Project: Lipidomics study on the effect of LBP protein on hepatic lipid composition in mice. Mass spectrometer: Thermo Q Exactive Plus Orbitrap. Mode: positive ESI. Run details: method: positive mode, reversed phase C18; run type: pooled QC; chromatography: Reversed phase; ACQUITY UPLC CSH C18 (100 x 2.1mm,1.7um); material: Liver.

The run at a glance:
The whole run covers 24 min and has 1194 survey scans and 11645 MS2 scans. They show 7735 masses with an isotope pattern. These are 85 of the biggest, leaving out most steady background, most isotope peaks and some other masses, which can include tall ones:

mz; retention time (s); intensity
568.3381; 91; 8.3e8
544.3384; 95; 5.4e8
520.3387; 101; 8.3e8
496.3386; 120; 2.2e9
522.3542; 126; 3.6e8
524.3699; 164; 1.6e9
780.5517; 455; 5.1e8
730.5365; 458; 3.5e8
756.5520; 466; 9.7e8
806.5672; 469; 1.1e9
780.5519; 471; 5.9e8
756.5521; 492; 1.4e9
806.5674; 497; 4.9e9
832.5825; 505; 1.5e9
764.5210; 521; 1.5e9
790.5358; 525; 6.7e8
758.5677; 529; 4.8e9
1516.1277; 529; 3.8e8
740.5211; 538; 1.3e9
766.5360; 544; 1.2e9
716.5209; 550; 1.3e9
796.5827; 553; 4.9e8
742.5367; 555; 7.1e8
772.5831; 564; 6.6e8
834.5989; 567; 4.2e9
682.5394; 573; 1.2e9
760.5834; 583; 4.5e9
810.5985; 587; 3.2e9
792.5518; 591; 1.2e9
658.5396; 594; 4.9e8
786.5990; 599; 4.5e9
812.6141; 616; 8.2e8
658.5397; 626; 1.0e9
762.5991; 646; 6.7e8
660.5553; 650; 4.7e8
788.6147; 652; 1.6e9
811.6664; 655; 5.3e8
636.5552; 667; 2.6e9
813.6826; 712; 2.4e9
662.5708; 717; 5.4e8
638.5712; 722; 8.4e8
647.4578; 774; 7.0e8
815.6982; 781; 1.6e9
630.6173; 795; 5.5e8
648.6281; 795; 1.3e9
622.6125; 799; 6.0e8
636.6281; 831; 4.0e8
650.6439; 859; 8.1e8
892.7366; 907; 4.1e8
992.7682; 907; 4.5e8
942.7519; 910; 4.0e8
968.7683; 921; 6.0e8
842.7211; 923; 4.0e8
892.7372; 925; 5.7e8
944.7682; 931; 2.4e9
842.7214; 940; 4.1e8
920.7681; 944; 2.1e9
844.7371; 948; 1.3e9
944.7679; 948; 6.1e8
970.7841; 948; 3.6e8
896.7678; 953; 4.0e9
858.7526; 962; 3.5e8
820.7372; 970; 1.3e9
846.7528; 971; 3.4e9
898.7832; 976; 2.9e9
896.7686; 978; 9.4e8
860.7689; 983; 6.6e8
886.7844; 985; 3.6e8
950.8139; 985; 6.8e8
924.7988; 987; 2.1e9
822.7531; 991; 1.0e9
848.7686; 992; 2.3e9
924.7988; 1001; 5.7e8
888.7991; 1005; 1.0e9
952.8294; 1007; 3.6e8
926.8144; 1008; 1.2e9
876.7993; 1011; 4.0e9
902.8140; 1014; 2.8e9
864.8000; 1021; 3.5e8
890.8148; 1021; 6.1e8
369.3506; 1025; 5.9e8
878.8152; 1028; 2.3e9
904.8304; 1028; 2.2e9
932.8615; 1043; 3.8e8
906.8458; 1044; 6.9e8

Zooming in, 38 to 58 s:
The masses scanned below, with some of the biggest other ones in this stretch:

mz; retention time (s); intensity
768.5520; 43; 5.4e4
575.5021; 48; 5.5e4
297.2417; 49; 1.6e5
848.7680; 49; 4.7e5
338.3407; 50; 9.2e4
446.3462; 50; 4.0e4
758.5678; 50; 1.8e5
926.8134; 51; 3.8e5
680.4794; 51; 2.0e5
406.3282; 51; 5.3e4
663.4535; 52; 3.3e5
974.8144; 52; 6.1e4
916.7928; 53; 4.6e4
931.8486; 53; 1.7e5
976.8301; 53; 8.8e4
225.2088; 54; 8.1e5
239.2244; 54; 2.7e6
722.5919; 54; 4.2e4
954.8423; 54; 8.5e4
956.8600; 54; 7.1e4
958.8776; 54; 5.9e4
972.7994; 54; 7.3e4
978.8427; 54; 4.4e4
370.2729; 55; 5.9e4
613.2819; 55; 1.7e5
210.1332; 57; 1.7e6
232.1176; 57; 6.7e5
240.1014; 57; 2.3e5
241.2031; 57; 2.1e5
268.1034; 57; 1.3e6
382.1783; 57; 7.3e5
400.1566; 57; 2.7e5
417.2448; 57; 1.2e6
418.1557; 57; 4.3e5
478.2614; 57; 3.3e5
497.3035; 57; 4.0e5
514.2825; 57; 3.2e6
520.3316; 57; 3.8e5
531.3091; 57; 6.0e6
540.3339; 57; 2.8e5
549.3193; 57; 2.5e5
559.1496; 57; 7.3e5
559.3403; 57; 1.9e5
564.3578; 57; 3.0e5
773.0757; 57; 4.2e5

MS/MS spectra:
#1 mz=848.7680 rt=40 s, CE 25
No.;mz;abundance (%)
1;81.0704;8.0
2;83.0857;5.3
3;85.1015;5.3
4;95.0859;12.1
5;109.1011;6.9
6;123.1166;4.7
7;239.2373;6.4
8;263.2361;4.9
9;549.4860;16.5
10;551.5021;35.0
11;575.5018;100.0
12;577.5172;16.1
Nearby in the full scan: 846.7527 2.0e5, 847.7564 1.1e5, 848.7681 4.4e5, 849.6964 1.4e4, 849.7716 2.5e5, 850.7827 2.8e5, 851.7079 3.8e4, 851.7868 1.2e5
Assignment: triacylglycerol; TG 50:2; C53H98O6; [M+NH4]+.
Fragment ions: 575.5018 = C37H67O4+; 551.5021 = C35H67O4+; 239.2373 = C16H31O+; 123.1166 = C9H15+; 109.1011 = C8H13+; 95.0859 = C7H11+; 85.1015 = C6H13+; 83.0857 = C6H11+; 81.0704 = C6H9+

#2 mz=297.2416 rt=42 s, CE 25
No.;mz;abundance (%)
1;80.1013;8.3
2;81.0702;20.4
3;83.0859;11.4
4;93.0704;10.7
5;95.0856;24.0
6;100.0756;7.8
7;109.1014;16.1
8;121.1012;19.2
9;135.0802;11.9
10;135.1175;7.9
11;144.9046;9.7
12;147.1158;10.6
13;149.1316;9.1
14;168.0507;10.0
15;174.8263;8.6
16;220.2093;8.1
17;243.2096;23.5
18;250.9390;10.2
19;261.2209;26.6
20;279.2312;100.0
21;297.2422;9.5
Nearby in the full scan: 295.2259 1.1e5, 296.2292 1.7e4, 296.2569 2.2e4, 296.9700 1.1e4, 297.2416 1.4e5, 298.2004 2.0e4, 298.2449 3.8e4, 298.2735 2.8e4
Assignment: Composition C18H33O3+; not identified further. (p = 1.00).
Fragment ions: 297.2422 = C18H33O3+ precursor; 279.2312 = C18H31O2+ loss of H2O; 261.2209 = C18H29O+ loss of 2 H2O; 135.1175 = C10H15+; 135.0802 = C9H11O+; 121.1012 = C9H13+; 109.1014 = C8H13+; 95.0856 = C7H11+; 93.0704 = C7H9+; 83.0859 = C6H11+; 81.0702 = C6H9+

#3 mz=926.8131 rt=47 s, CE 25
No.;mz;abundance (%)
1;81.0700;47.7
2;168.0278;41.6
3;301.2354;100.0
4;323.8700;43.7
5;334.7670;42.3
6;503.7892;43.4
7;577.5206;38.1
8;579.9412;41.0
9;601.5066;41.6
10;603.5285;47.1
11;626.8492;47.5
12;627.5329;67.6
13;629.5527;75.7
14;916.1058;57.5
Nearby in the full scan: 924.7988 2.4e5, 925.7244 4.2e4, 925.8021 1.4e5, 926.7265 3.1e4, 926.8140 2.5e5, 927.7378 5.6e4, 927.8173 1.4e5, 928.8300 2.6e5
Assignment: Composition C59H108NO6+; not identified further.

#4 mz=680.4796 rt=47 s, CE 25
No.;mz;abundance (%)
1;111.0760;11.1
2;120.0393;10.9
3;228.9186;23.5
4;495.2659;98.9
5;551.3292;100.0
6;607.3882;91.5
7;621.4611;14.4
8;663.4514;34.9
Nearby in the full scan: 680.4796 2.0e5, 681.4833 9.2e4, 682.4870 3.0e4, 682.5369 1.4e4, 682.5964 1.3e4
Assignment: Composition C42H67NO4P+; not identified further. Another ion of the same compound would help confirm this. (p = 0.97).
Fragment ions: 551.3292 = C34H48O4P+; 495.2659 = C30H40O4P+

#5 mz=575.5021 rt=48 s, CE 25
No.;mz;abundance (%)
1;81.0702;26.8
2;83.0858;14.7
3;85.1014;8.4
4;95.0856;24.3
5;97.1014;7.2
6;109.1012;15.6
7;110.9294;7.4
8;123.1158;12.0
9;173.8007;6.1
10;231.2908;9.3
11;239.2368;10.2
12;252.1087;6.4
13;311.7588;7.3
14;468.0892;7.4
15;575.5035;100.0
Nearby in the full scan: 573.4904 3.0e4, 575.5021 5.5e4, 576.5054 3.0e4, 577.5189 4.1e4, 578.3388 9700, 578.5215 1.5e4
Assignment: Tentative composition C37H67O4+.
Fragment ions: 575.5035 = C37H67O4+ precursor; 239.2368 = C16H31O+; 109.1012 = C8H13+; 97.1014 = C7H13+; 95.0856 = C7H11+; 85.1014 = C6H13+; 83.0858 = C6H11+; 81.0702 = C6H9+

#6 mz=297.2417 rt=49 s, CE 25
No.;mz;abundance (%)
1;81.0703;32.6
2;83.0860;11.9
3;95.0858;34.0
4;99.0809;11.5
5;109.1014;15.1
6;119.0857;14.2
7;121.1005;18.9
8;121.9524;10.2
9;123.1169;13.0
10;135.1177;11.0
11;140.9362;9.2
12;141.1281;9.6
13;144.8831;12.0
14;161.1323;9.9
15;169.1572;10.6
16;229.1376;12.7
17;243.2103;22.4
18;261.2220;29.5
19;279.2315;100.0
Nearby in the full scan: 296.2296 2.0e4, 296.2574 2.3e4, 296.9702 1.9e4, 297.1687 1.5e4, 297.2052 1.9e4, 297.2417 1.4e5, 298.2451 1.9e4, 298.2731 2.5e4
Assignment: Composition C18H33O3+; not identified further. (p = 1.00).
Fragment ions: 279.2315 = C18H31O2+ loss of H2O; 261.2220 = C18H29O+ loss of 2 H2O; 243.2103 = C18H27+ loss of 3 H2O; 161.1323 = C12H17+; 141.1281 = C9H17O+; 135.1177 = C10H15+; 123.1169 = C9H15+; 121.1005 = C9H13+; 119.0857 = C9H11+; 109.1014 = C8H13+; 99.0809 = C6H11O+; 95.0858 = C7H11+; 83.0860 = C6H11+; 81.0703 = C6H9+

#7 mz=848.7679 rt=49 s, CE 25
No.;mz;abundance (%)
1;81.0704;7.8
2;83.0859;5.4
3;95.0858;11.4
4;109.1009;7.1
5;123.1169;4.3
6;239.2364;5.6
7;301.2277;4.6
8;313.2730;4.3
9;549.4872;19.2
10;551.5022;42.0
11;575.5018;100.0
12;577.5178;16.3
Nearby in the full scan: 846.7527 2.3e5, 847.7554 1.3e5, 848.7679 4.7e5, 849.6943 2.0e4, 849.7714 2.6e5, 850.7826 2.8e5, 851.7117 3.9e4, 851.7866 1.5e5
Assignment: Lipid: TG 50:2 (C53H98O6, [M+NH4]+).
Fragment ions: 577.5178 = C37H69O4+; 575.5018 = C37H67O4+; 551.5022 = C35H67O4+; 549.4872 = C35H65O4+; 313.2730 = C19H37O3+; 239.2364 = C16H31O+; 123.1169 = C9H15+; 109.1009 = C8H13+; 95.0858 = C7H11+; 83.0859 = C6H11+; 81.0704 = C6H9+

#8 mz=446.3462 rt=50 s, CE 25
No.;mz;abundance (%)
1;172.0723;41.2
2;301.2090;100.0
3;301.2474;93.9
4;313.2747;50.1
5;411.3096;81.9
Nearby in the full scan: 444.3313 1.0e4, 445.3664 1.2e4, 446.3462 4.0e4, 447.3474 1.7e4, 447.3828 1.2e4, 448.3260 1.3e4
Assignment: Tentative composition C24H48NO6+.

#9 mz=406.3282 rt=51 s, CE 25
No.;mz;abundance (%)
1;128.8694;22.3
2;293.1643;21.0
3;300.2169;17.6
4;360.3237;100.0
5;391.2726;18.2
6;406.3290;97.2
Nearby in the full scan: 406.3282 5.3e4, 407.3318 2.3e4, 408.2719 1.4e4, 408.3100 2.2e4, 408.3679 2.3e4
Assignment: Tentative composition C23H45NNaO3+. (p = 0.55).
Fragment ions: 406.3290 = C23H45NNaO3+ precursor; 360.3237 = C22H43NNaO+ loss of CH2O2
Chance of each structure for C23H45NO3 [M+Na]+: 0.26 Serinolamide A, CCCCCCCCCCCCCC=CCCC(=O)N(C)C(CO)COC; 0.74 something else

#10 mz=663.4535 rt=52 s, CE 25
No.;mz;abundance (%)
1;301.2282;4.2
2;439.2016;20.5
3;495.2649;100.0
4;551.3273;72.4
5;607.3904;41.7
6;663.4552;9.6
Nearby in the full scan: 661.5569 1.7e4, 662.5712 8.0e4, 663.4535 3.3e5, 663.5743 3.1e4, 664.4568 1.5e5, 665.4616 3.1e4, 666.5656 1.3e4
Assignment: [M+H]+, C42H63O4P, CC(C)(C)c1ccc(OP(=O)(Oc2ccc(C(C)(C)C)cc2C(C)(C)C)Oc2ccc(C(C)(C)C)cc2C(C)(C)C)c(C(C)(C)C)c1, Tris(2,4-di-tert-butylphenyl)phosphate [level 2].
Fragment ions: 663.4552 = C42H64O4P+ precursor; 607.3904 = C38H56O4P+ loss of C4H8; 551.3273 = C34H48O4P+; 495.2649 = C30H40O4P+

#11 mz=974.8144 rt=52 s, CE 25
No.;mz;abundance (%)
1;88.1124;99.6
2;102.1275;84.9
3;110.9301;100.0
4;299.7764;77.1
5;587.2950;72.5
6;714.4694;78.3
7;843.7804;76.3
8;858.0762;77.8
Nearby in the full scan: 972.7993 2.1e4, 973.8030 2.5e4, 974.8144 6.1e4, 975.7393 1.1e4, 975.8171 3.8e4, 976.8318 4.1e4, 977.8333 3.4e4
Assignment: Tentative composition C63H108NO6+. Some main peaks are unassigned, so the spectrum may be mixed.

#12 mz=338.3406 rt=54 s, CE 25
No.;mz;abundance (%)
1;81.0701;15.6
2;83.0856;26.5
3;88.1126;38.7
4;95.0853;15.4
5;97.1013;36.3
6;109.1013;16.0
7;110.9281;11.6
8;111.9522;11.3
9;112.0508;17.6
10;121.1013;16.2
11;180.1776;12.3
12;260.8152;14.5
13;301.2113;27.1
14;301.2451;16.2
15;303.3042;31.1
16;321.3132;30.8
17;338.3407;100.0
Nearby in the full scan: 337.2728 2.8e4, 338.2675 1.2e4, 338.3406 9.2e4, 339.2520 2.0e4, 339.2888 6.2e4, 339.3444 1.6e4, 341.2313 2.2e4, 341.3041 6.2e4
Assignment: Composition C22H44NO+; not identified further. (p = 0.98).
Fragment ions: 338.3407 = C22H44NO+ precursor; 303.3042 = C22H39+ loss of H2O + NH3; 121.1013 = C9H13+; 109.1013 = C8H13+; 97.1013 = C7H13+; 95.0853 = C7H11+; 88.1126 = C5H14N+; 83.0856 = C6H11+; 81.0701 = C6H9+

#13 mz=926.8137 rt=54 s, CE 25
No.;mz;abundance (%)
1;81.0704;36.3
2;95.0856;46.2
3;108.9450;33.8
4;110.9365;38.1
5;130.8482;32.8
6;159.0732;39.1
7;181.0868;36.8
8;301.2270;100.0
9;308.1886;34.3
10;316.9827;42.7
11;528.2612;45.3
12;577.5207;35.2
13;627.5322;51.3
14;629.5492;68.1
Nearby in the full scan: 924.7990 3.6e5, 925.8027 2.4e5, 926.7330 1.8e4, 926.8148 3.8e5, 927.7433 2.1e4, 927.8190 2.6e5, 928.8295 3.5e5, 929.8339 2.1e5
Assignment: Tentative composition C59H108NO6+.

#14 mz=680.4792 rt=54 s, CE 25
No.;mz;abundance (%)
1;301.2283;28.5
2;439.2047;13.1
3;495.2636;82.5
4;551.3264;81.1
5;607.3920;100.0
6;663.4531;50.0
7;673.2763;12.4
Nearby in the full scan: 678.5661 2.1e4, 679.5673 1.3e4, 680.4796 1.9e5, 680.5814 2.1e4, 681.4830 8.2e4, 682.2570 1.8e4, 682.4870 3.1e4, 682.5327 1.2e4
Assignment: [M+NH4]+ of C42H63O4P; probably Tris(2,4-di-tert-butylphenyl)phosphate, CC(C)(C)c1ccc(OP(=O)(Oc2ccc(C(C)(C)C)cc2C(C)(C)C)Oc2ccc(C(C)(C)C)cc2C(C)(C)C)c(C(C)(C)C)c1 or a near isomer. (p = 0.75).
Fragment ions: 663.4531 = C42H64O4P+ loss of NH3; 607.3920 = C38H56O4P+ loss of C4H11N; 439.2047 = C26H32O4P+
Chance of each structure for C42H63O4P [M+NH4]+: 0.35 Tris(2,4-di-tert-butylphenyl)phosphate, CC(C)(C)c1ccc(OP(=O)(Oc2ccc(C(C)(C)C)cc2C(C)(C)C)Oc2ccc(C(C)(C)C)cc2C(C)(C)C)c(C(C)(C)C)c1; 0.04 tris(3,5-ditert-butylphenyl) phosphate, CC(C)(C)c1cc(OP(=O)(Oc2cc(C(C)(C)C)cc(C(C)(C)C)c2)Oc2cc(C(C)(C)C)cc(C(C)(C)C)c2)cc(C(C)(C)C)c1; 0.61 something else

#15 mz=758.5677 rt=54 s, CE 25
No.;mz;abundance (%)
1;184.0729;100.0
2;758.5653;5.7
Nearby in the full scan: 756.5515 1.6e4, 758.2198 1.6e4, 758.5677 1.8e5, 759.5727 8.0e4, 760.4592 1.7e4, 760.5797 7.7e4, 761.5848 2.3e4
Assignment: phosphatidylcholine; PC 34:2; C42H80NO8P; [M+H]+.
Fragment ions: 758.5653 = C42H81NO8P+ precursor; 184.0729 = C5H15NO4P+

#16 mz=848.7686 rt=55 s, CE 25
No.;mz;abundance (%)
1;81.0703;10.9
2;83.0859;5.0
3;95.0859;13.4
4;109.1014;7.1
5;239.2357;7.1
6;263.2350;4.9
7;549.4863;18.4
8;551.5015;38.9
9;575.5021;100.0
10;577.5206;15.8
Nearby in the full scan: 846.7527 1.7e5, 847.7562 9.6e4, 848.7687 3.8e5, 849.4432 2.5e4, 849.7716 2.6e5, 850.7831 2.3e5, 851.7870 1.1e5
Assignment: Level 3: TG 50:2 | C53H98O6 | [M+NH4]+. Sum composition; the individual chains are not resolved.
Fragment ions: 577.5206 = C37H69O4+; 575.5021 = C37H67O4+; 549.4863 = C35H65O4+; 109.1014 = C8H13+; 95.0859 = C7H11+; 83.0859 = C6H11+; 81.0703 = C6H9+

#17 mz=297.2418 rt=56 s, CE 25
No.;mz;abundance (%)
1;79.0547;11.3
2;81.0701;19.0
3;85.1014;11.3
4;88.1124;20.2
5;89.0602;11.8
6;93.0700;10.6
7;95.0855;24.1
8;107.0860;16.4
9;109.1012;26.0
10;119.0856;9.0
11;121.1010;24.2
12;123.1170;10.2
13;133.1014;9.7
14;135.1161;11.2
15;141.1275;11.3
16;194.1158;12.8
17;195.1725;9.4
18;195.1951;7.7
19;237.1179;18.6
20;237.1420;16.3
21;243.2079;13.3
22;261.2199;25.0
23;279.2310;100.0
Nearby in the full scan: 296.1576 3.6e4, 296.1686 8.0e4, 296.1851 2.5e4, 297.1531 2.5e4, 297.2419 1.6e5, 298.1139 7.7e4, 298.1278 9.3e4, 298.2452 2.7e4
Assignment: Composition C18H33O3+; not identified further.

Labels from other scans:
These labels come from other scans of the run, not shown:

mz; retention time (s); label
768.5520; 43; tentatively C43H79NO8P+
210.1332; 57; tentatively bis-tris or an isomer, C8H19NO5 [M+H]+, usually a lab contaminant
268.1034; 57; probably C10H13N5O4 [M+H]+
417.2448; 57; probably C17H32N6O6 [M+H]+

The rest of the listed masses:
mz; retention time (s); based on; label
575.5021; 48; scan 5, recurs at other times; tentatively C37H67O4+ (perhaps background, or a peak's tail)
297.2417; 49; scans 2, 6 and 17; C18H33O3+
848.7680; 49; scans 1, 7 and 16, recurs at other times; TG 50:2, C53H98O6 [M+NH4]+ (perhaps background, or a peak's tail)
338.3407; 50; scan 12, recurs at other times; C22H44NO+ (perhaps background, or a peak's tail)
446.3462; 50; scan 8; tentatively C24H48NO6+
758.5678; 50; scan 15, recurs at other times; PC 34:2, C42H80NO8P [M+H]+ (perhaps background, or a peak's tail)
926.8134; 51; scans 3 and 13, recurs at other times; probably C59H108NO6+ (perhaps background, or a peak's tail)
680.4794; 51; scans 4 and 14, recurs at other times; likely Tris(2,4-di-tert-butylphenyl)phosphate or an isomer, C42H63O4P [M+NH4]+, usually a lab contaminant (perhaps background, or a peak's tail)
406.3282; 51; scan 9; tentatively C23H45NNaO3+
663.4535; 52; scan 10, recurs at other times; putatively Tris(2,4-di-tert-butylphenyl)phosphate, C42H63O4P [M+H]+, usually a lab contaminant (perhaps background, or a peak's tail)
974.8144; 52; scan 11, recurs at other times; tentatively C63H108NO6+ (the spectrum may be mixed) (perhaps background, or a peak's tail)
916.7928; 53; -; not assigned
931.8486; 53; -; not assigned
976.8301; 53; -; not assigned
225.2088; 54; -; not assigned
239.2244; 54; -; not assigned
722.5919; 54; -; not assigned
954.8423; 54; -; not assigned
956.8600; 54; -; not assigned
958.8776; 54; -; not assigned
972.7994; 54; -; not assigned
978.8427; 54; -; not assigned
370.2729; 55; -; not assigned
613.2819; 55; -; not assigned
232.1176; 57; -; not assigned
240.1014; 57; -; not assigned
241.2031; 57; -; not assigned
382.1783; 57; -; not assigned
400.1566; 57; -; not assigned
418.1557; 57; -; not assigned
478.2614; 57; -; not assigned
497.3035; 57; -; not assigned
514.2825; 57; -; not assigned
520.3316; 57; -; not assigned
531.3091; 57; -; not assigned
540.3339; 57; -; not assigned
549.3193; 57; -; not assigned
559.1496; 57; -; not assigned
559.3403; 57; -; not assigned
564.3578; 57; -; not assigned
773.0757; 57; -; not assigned